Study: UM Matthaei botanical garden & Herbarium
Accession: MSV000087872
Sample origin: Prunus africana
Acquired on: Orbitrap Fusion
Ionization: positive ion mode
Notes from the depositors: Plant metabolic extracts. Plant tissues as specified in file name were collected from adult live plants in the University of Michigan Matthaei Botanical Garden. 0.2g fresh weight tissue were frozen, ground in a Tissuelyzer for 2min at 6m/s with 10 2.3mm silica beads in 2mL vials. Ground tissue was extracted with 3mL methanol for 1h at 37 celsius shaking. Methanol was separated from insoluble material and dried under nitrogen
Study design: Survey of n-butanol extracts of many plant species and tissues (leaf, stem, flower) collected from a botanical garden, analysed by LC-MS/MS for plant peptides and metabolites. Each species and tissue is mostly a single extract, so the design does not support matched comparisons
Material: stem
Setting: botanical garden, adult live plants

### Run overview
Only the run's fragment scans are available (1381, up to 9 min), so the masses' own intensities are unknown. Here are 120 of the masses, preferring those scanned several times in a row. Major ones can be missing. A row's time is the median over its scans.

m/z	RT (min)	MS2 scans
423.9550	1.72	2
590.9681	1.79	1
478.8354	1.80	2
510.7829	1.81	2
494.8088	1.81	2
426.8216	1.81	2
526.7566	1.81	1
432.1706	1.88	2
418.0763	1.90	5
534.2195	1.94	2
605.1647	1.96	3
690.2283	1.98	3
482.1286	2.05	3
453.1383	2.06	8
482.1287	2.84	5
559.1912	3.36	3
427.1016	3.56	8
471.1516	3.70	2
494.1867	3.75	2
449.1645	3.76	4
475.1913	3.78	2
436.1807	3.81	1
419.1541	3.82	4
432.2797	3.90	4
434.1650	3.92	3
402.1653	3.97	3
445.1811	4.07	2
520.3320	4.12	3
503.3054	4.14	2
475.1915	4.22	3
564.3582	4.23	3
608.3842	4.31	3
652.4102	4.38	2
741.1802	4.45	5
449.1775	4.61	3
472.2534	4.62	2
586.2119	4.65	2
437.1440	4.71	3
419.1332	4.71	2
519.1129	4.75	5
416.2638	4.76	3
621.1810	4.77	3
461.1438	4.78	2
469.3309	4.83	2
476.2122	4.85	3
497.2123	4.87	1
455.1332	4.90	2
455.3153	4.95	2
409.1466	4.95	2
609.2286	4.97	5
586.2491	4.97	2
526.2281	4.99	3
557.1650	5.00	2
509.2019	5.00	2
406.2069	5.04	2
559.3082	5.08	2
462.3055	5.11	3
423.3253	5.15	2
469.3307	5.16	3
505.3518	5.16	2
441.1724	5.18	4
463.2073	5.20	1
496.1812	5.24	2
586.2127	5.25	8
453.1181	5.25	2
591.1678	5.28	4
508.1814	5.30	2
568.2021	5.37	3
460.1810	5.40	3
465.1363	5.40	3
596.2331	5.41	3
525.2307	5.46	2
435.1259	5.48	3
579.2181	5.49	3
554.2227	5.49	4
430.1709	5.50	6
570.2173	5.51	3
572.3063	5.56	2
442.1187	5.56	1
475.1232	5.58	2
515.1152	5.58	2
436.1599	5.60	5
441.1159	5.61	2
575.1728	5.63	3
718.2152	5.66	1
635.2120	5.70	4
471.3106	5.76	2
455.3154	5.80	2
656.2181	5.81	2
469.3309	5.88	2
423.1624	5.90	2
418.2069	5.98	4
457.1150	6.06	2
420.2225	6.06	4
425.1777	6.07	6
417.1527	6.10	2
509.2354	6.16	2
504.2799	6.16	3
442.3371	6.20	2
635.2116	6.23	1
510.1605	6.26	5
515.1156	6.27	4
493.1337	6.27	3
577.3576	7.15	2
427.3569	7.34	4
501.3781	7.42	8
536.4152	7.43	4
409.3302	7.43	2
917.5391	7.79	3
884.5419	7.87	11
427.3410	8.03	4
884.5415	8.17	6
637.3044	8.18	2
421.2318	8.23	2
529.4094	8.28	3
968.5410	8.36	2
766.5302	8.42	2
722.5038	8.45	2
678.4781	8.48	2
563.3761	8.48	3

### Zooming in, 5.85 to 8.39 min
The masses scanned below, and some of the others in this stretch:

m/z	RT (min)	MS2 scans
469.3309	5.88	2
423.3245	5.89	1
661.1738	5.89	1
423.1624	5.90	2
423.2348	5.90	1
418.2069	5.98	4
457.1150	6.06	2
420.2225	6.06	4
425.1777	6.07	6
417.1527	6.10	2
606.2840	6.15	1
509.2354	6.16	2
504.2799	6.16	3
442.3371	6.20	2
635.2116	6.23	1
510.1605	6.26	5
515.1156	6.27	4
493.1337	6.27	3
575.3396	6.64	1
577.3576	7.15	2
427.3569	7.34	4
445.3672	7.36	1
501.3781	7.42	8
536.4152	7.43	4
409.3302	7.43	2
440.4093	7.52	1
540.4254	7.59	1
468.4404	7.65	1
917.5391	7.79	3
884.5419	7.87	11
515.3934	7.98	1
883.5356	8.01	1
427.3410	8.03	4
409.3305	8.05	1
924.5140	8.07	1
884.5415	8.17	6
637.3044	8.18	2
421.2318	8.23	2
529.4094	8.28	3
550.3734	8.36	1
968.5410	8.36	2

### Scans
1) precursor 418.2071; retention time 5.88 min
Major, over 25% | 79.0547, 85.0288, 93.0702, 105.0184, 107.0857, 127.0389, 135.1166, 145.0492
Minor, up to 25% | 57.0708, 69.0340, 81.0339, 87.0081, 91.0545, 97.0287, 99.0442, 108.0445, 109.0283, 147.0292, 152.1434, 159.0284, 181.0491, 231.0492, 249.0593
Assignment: C19H32NO9+; most likely C19H28O9 as [M+NH4]+. No structure assigned. (p = 0.98). Class: Prenol lipids.
Peak formulas, by exact mass:
- 231.0492 C9H11O7+
- 159.0284 C6H7O5+
- 152.1434 C10H18N+
- 145.0492 C6H9O4+
- 135.1166 C10H15+
- 127.0389 C6H7O3+
- 109.0283 C6H5O2+
- 107.0857 C8H11+
- 105.0184 C3H5O4+
- 97.0287 C5H5O2+
- 93.0702 C7H9+
- 87.0081 C3H3O3+
- 85.0288 C4H5O2+
- 81.0339 C5H5O+
- 79.0547 C6H7+
- 69.0340 C4H5O+

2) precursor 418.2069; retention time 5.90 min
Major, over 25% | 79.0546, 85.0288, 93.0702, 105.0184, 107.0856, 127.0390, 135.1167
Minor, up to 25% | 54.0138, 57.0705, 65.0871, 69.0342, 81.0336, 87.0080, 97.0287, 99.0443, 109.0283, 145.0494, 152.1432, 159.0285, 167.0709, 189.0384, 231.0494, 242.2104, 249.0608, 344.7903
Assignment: C19H32NO9+; most likely C19H28O9 as [M+NH4]+. No structure assigned. (p = 0.96). Class: Prenol lipids.
Peak formulas, by exact mass:
- 249.0608 C9H13O8+
- 231.0494 C9H11O7+
- 159.0285 C6H7O5+
- 152.1432 C10H18N+
- 145.0494 C6H9O4+
- 135.1167 C10H15+
- 127.0390 C6H7O3+
- 109.0283 C6H5O2+
- 107.0856 C8H11+
- 105.0184 C3H5O4+
- 99.0443 C5H7O2+
- 97.0287 C5H5O2+
- 93.0702 C7H9+
- 85.0288 C4H5O2+
- 79.0546 C6H7+
- 69.0342 C4H5O+

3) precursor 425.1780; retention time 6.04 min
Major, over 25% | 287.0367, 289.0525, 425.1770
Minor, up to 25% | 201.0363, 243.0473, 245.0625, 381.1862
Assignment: C19H30NaO9+; most likely C19H30O9 as [M+Na]+. No structure assigned. (p = 0.98).
Ranked candidates for C19H30O9 [M+Na]+:
- C=CC(C)(CCC=C(C)C)OC1OC(COC(=O)CC(=O)O)C(O)C(O)C1O, p=49%
- CC(C)=CCCC(C)=CCOC1OC(COC(=O)CC(=O)O)C(O)C(O)C1O, p=18%
- other, p=33%
Peak formulas, by exact mass:
- 425.1770 C19H30NaO9+ precursor
- 289.0525 C9H14NaO9+
- 287.0367 C9H12NaO9+
- 245.0625 C8H14NaO7+
- 243.0473 C8H12NaO7+

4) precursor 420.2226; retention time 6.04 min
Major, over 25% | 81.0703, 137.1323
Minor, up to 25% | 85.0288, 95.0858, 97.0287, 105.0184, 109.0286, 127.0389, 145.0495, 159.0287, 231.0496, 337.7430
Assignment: Elutes with scan 3, and together they fit one molecule, C19H30O9, as [M+Na]+ there and [M+NH4]+ here. That would make the ion C19H34NO9+.
Ranked candidates for C19H30O9 [M+NH4]+:
- C=CC(C)(CCC=C(C)C)OC1OC(COC(=O)CC(=O)O)C(O)C(O)C1O, p=44%
- CC(C)=CCCC(C)=CCOC1OC(COC(=O)CC(=O)O)C(O)C(O)C1O, p=33%
- other, p=23%
Peak formulas, by exact mass:
- 231.0496 C9H11O7+
- 145.0495 C6H9O4+
- 137.1323 C10H17+
- 127.0389 C6H7O3+
- 105.0184 C3H5O4+
- 97.0287 C5H5O2+
- 95.0858 C7H11+
- 85.0288 C4H5O2+
- 81.0703 C6H9+

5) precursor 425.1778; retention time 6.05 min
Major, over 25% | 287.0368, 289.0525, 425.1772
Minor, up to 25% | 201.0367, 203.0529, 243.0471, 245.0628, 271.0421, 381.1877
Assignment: C19H30NaO9+; most likely C19H30O9 as [M+Na]+. No structure assigned. (p = 0.98).
Ranked candidates for C19H30O9 [M+Na]+:
- C=CC(C)(CCC=C(C)C)OC1OC(COC(=O)CC(=O)O)C(O)C(O)C1O, p=49%
- CC(C)=CCCC(C)=CCOC1OC(COC(=O)CC(=O)O)C(O)C(O)C1O, p=18%
- other, p=33%
Peak formulas, by exact mass:
- 425.1772 C19H30NaO9+ precursor
- 381.1877 C18H30NaO7+
- 289.0525 C9H14NaO9+
- 287.0368 C9H12NaO9+
- 245.0628 C8H14NaO7+
- 243.0471 C8H12NaO7+

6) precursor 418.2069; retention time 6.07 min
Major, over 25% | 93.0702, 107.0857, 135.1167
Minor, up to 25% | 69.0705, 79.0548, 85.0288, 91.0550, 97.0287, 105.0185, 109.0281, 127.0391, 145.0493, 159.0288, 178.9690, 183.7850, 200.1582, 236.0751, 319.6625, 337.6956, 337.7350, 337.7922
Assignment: C19H32NO9+; most likely C19H28O9 as [M+NH4]+. No structure assigned. (p = 0.99). Class: Prenol lipids.
Peak formulas, by exact mass:
- 145.0493 C6H9O4+
- 135.1167 C10H15+
- 127.0391 C6H7O3+
- 107.0857 C8H11+
- 105.0185 C3H5O4+
- 93.0702 C7H9+
- 85.0288 C4H5O2+
- 79.0548 C6H7+

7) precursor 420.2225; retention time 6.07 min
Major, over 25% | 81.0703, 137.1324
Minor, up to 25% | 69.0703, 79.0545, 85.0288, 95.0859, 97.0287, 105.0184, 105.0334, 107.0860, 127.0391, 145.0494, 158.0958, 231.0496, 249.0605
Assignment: Appears at about the same time as scan 3, and together they fit one molecule, C19H30O9, as [M+Na]+ there and [M+NH4]+ here. That would make the ion C19H34NO9+.
Ranked candidates for C19H30O9 [M+NH4]+:
- C=CC(C)(CCC=C(C)C)OC1OC(COC(=O)CC(=O)O)C(O)C(O)C1O, p=44%
- CC(C)=CCCC(C)=CCOC1OC(COC(=O)CC(=O)O)C(O)C(O)C1O, p=33%
- other, p=23%
Peak formulas, by exact mass:
- 231.0496 C9H11O7+
- 145.0494 C6H9O4+
- 137.1324 C10H17+
- 127.0391 C6H7O3+
- 105.0184 C3H5O4+
- 97.0287 C5H5O2+
- 95.0859 C7H11+
- 85.0288 C4H5O2+
- 81.0703 C6H9+

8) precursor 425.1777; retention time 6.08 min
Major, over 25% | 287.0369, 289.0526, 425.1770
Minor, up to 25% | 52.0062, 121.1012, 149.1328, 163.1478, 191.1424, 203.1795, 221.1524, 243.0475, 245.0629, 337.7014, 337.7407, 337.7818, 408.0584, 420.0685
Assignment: C19H30NaO9+; most likely C19H30O9 as [M+Na]+. No structure assigned. (p = 0.94).
Ranked candidates for C19H30O9 [M+Na]+:
- C=CC(C)(CCC=C(C)C)OC1OC(COC(=O)CC(=O)O)C(O)C(O)C1O, p=49%
- CC(C)=CCCC(C)=CCOC1OC(COC(=O)CC(=O)O)C(O)C(O)C1O, p=18%
- other, p=33%
Peak formulas, by exact mass:
- 425.1770 C19H30NaO9+ precursor
- 289.0526 C9H14NaO9+
- 287.0369 C9H12NaO9+
- 245.0629 C8H14NaO7+
- 243.0475 C8H12NaO7+
- 203.1795 C15H23+
- 191.1424 C13H19O+
- 163.1478 C12H19+
- 149.1328 C11H17+
- 121.1012 C9H13+

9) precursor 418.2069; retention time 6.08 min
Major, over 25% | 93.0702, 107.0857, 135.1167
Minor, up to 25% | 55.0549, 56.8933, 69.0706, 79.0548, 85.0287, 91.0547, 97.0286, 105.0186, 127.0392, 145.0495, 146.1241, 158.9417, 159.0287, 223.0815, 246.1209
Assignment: C19H32NO9+; most likely C19H28O9 as [M+NH4]+. No structure assigned. (p = 0.99). Class: Prenol lipids.
Peak formulas, by exact mass:
- 135.1167 C10H15+
- 127.0392 C6H7O3+
- 107.0857 C8H11+
- 97.0286 C5H5O2+
- 93.0702 C7H9+
- 85.0287 C4H5O2+
- 79.0548 C6H7+

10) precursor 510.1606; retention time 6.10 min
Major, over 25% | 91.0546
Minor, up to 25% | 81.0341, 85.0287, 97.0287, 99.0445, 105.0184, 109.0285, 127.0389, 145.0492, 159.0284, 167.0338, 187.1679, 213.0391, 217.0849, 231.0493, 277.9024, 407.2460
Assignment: C23H28NO12+; most likely C23H24O12 as [M+NH4]+. No structure assigned. (p = 1.00).
Peak formulas, by exact mass:
- 231.0493 C9H11O7+
- 159.0284 C6H7O5+
- 145.0492 C6H9O4+
- 127.0389 C6H7O3+
- 109.0285 C6H5O2+
- 105.0184 C3H5O4+
- 97.0287 C5H5O2+
- 91.0546 C7H7+
- 85.0287 C4H5O2+

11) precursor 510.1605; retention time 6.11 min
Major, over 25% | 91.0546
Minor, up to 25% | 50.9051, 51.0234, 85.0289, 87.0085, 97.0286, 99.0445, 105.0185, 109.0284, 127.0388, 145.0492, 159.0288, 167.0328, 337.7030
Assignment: C23H28NO12+; most likely C23H24O12 as [M+NH4]+. No structure assigned. (p = 0.99).
Peak formulas, by exact mass:
- 159.0288 C6H7O5+
- 145.0492 C6H9O4+
- 127.0388 C6H7O3+
- 109.0284 C6H5O2+
- 105.0185 C3H5O4+
- 99.0445 C5H7O2+
- 97.0286 C5H5O2+
- 91.0546 C7H7+
- 87.0085 C3H3O3+
- 85.0289 C4H5O2+

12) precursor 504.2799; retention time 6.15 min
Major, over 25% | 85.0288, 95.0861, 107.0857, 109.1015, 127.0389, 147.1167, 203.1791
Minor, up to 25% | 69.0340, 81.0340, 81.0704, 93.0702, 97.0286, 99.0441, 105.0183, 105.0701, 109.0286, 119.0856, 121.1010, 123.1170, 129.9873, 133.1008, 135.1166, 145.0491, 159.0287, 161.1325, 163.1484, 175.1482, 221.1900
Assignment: C24H42NO10+; most likely C24H38O10 as [M+NH4]+. No structure assigned. (p = 0.99). Class: Prenol lipids.
Peak formulas, by exact mass:
- 221.1900 C15H25O+
- 203.1791 C15H23+
- 175.1482 C13H19+
- 163.1484 C12H19+
- 161.1325 C12H17+
- 159.0287 C6H7O5+
- 147.1167 C11H15+
- 145.0491 C6H9O4+
- 135.1166 C10H15+
- 133.1008 C10H13+
- 127.0389 C6H7O3+
- 123.1170 C9H15+
- 121.1010 C9H13+
- 119.0856 C9H11+
- 109.1015 C8H13+
- 109.0286 C6H5O2+
- 107.0857 C8H11+
- 105.0701 C8H9+
- 105.0183 C3H5O4+
- 99.0441 C5H7O2+
- 97.0286 C5H5O2+
- 95.0861 C7H11+
- 93.0702 C7H9+
- 85.0288 C4H5O2+
- 81.0704 C6H9+
- 81.0340 C5H5O+
- 69.0340 C4H5O+

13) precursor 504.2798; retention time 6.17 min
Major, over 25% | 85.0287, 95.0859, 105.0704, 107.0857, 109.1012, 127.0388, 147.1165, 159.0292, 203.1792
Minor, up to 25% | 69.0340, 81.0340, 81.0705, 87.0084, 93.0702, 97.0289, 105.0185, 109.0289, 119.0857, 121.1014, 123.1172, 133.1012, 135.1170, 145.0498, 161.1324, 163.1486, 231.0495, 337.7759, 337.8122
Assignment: C24H42NO10+; most likely C24H38O10 as [M+NH4]+. No structure assigned. (p = 0.98). Class: Prenol lipids.
Peak formulas, by exact mass:
- 231.0495 C9H11O7+
- 203.1792 C15H23+
- 163.1486 C12H19+
- 161.1324 C12H17+
- 159.0292 C6H7O5+
- 147.1165 C11H15+
- 145.0498 C6H9O4+
- 135.1170 C10H15+
- 133.1012 C10H13+
- 127.0388 C6H7O3+
- 123.1172 C9H15+
- 121.1014 C9H13+
- 119.0857 C9H11+
- 109.1012 C8H13+
- 109.0289 C6H5O2+
- 107.0857 C8H11+
- 105.0704 C8H9+
- 105.0185 C3H5O4+
- 97.0289 C5H5O2+
- 95.0859 C7H11+
- 93.0702 C7H9+
- 87.0084 C3H3O3+
- 85.0287 C4H5O2+
- 81.0705 C6H9+
- 81.0340 C5H5O+
- 69.0340 C4H5O+

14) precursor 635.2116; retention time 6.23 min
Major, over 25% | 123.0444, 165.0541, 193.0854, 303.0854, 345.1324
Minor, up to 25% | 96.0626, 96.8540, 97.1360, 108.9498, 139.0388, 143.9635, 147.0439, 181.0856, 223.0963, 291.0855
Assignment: C34H35O12+; most likely C34H34O12 as [M+H]+. No structure assigned. (p = 0.98). Class: Flavonoids.
Peak formulas, by exact mass:
- 345.1324 C19H21O6+
- 303.0854 C16H15O6+
- 291.0855 C15H15O6+
- 223.0963 C12H15O4+
- 193.0854 C11H13O3+
- 181.0856 C10H13O3+
- 165.0541 C9H9O3+
- 147.0439 C9H7O2+
- 139.0388 C7H7O3+
- 123.0444 C7H7O2+

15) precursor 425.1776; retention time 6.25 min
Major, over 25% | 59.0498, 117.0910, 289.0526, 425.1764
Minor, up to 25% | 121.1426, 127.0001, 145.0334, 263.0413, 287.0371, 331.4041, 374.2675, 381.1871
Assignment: C19H30NaO9+; most likely C19H30O9 as [M+Na]+. No structure assigned. (p = 0.93).
Ranked candidates for C19H30O9 [M+Na]+:
- C=CC(C)(CCC=C(C)C)OC1OC(COC(=O)CC(=O)O)C(O)C(O)C1O, p=41%
- CC(C)=CCCC(C)=CCOC1OC(COC(=O)CC(=O)O)C(O)C(O)C1O, p=19%
- other, p=40%
Peak formulas, by exact mass:
- 425.1764 C19H30NaO9+ precursor
- 289.0526 C9H14NaO9+
- 287.0371 C9H12NaO9+
- 127.0001 C3H4NaO4+
- 117.0910 C6H13O2+
- 59.0498 C3H7O+

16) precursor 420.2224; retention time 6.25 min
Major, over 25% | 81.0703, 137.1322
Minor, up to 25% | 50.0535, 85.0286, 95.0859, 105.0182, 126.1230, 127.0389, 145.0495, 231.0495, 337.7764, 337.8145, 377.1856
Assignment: This mass peaks at the same time as that of scan 3, and together they fit one molecule, C19H30O9, as [M+Na]+ there and [M+NH4]+ here. So this ion is probably C19H34NO9+.
Ranked candidates for C19H30O9 [M+NH4]+:
- C=CC(C)(CCC=C(C)C)OC1OC(COC(=O)CC(=O)O)C(O)C(O)C1O, p=44%
- CC(C)=CCCC(C)=CCOC1OC(COC(=O)CC(=O)O)C(O)C(O)C1O, p=33%
- other, p=23%
Peak formulas, by exact mass:
- 231.0495 C9H11O7+
- 145.0495 C6H9O4+
- 137.1322 C10H17+
- 127.0389 C6H7O3+
- 105.0182 C3H5O4+
- 95.0859 C7H11+
- 85.0286 C4H5O2+
- 81.0703 C6H9+

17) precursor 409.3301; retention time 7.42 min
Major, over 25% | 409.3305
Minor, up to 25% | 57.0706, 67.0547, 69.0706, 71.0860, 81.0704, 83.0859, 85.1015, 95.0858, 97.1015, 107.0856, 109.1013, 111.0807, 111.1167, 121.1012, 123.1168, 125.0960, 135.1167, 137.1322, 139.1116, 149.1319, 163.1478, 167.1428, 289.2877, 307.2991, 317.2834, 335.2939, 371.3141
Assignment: Best ion formula, uncertain: C25H45O4+. (p = 0.69).
Peak formulas, by exact mass:
- 409.3305 C25H45O4+ precursor
- 335.2939 C22H39O2+
- 317.2834 C22H37O+
- 307.2991 C21H39O+
- 167.1428 C11H19O+
- 163.1478 C12H19+
- 149.1319 C11H17+
- 139.1116 C9H15O+
- 137.1322 C10H17+
- 135.1167 C10H15+
- 125.0960 C8H13O+
- 123.1168 C9H15+
- 121.1012 C9H13+
- 111.1167 C8H15+
- 111.0807 C7H11O+
- 109.1013 C8H13+
- 107.0856 C8H11+
- 97.1015 C7H13+
- 95.0858 C7H11+
- 85.1015 C6H13+
- 83.0859 C6H11+
- 81.0704 C6H9+
- 71.0860 C5H11+
- 69.0706 C5H9+
- 67.0547 C5H7+
- 57.0706 C4H9+

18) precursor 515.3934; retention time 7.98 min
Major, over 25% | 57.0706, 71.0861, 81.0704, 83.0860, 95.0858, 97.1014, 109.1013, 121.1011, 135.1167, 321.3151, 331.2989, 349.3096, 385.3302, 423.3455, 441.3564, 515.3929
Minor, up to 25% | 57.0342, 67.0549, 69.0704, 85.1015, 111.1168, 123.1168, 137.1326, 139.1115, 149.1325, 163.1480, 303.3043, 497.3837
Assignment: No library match. No formula scored well. Losses from the precursor: H2O to 497.3837. Fragments with one fitting formula: 163.1480 C12H19+, 149.1325 C11H17+, 139.1115 C9H15O+, 137.1326 C10H17+, 135.1167 C10H15+, 123.1168 C9H15+, 121.1011 C9H13+, 111.1168 C8H15+, 109.1013 C8H13+, 97.1014 C7H13+, 95.0858 C7H11+, 85.1015 C6H13+, 83.0860 C6H11+, 81.0704 C6H9+, 71.0861 C5H11+, 69.0704 C5H9+, 67.0549 C5H7+.

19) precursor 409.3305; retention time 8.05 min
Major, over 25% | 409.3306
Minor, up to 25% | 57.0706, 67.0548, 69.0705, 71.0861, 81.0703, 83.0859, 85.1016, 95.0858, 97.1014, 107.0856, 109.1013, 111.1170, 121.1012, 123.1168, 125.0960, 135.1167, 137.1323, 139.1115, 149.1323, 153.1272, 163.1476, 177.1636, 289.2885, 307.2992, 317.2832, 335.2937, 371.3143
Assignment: Best ion formula, uncertain: C25H45O4+. (p = 0.69).
Peak formulas, by exact mass:
- 409.3306 C25H45O4+ precursor
- 335.2937 C22H39O2+
- 317.2832 C22H37O+
- 307.2992 C21H39O+
- 289.2885 C21H37+
- 177.1636 C13H21+
- 163.1476 C12H19+
- 153.1272 C10H17O+
- 149.1323 C11H17+
- 139.1115 C9H15O+
- 137.1323 C10H17+
- 135.1167 C10H15+
- 125.0960 C8H13O+
- 123.1168 C9H15+
- 121.1012 C9H13+
- 111.1170 C8H15+
- 109.1013 C8H13+
- 107.0856 C8H11+
- 97.1014 C7H13+
- 95.0858 C7H11+
- 85.1016 C6H13+
- 83.0859 C6H11+
- 81.0703 C6H9+
- 71.0861 C5H11+
- 69.0705 C5H9+
- 67.0548 C5H7+
- 57.0706 C4H9+

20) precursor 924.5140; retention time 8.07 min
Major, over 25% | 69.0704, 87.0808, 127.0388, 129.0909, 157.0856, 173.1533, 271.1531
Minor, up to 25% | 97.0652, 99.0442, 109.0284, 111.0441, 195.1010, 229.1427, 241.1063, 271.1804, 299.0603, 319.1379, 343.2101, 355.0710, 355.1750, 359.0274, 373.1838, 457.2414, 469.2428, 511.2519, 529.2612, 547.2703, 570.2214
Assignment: Best ion formula, uncertain: C55H71N3NaO8+. This ion alone may not settle the call. (p = 0.72).
Peak formulas, by exact mass:
- 529.2612 C37H34N2Na+
- 511.2519 C36H33NO2+•
- 373.1838 C16H30NaO8+
- 355.1750 C18H27O7+
- 355.0710 C21H11N2O4+
- 343.2101 C16H32NaO6+
- 271.1531 C12H21N3O4+•
- 241.1063 C12H17O5+
- 229.1427 C12H21O4+
- 195.1010 C11H15O3+
- 173.1533 C10H21O2+
- 157.0856 C8H13O3+
- 129.0909 C7H13O2+
- 127.0388 C6H7O3+
- 109.0284 C6H5O2+
- 99.0442 C5H7O2+
- 97.0652 C6H9O+
- 87.0808 C5H11O+
- 69.0704 C5H9+

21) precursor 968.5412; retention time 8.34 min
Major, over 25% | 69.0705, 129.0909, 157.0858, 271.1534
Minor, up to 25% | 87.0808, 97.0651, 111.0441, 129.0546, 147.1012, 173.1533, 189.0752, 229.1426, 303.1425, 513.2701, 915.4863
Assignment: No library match. No formula scored well. Fragments with one fitting formula: 157.0858 C8H13O3+, 129.0909 C7H13O2+, 111.0441 C6H7O2+, 87.0808 C5H11O+, 69.0705 C5H9+.

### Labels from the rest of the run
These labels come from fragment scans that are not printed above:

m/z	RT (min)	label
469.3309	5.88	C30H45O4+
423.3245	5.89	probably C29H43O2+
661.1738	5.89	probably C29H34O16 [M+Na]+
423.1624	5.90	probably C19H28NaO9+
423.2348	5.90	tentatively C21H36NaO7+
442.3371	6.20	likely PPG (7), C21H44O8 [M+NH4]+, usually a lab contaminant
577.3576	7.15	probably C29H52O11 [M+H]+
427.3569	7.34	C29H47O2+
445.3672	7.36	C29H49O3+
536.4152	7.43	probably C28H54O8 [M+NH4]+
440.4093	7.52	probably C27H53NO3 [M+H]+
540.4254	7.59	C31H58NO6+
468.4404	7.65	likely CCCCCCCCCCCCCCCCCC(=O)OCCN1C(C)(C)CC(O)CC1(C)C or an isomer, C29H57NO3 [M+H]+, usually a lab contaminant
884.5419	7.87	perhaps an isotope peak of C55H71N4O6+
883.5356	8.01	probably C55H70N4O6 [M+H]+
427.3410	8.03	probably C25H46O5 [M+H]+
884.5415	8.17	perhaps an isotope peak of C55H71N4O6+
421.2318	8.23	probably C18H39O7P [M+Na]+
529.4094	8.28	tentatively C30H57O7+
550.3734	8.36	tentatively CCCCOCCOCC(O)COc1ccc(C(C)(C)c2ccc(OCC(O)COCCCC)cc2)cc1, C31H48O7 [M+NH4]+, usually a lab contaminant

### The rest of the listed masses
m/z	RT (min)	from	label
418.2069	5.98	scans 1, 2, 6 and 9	probably C19H28O9 [M+NH4]+
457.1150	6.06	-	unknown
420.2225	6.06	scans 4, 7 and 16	probably C19H30O9 [M+NH4]+
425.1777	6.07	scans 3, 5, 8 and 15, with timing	probably [M+Na]+ of the molecule that gives 420.2225 (C19H30O9)
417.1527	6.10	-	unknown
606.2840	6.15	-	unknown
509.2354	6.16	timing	probably [M+Na]+ of the molecule that gives 504.2799 (C24H38O10)
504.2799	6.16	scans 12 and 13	probably C24H38O10 [M+NH4]+
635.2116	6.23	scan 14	probably C34H34O12 [M+H]+
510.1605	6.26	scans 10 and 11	probably C23H24O12 [M+NH4]+
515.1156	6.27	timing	probably [M+Na]+ of the molecule that gives 510.1605 (C23H24O12)
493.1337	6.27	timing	probably [M+H]+ of the molecule that gives 510.1605 (C23H24O12)
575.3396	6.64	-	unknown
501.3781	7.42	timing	probably [M+H-H2O]+ of the molecule that gives 536.4152 (C28H54O8)
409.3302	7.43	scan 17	tentatively C25H45O4+
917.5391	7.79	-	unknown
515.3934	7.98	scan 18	unknown
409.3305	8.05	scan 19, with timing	probably [M+H-H2O]+ of the molecule that gives 427.3410 (C25H46O5)
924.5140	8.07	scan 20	tentatively C55H71N3NaO8+
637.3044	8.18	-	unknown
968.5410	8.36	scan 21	unknown

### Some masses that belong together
- At 6.06 min, 2 masses probably come from one molecule, C19H30O9: 420.2225 [M+NH4]+ and 425.1777 [M+Na]+.
- At 6.16 min, 2 masses probably come from one molecule, C24H38O10: 504.2799 [M+NH4]+ and 509.2354 [M+Na]+.
- At 6.26 min, 3 masses probably come from one molecule, C23H24O12: 510.1605 [M+NH4]+, 493.1337 [M+H]+ and 515.1156 [M+Na]+.
- At 7.43 min, 2 masses probably come from one molecule, C28H54O8: 536.4152 [M+NH4]+ and 501.3781 [M+H-H2O]+.
- At 8.03 min, 2 masses probably come from one molecule, C25H46O5: 427.3410 [M+H]+ and 409.3305 [M+H-H2O]+.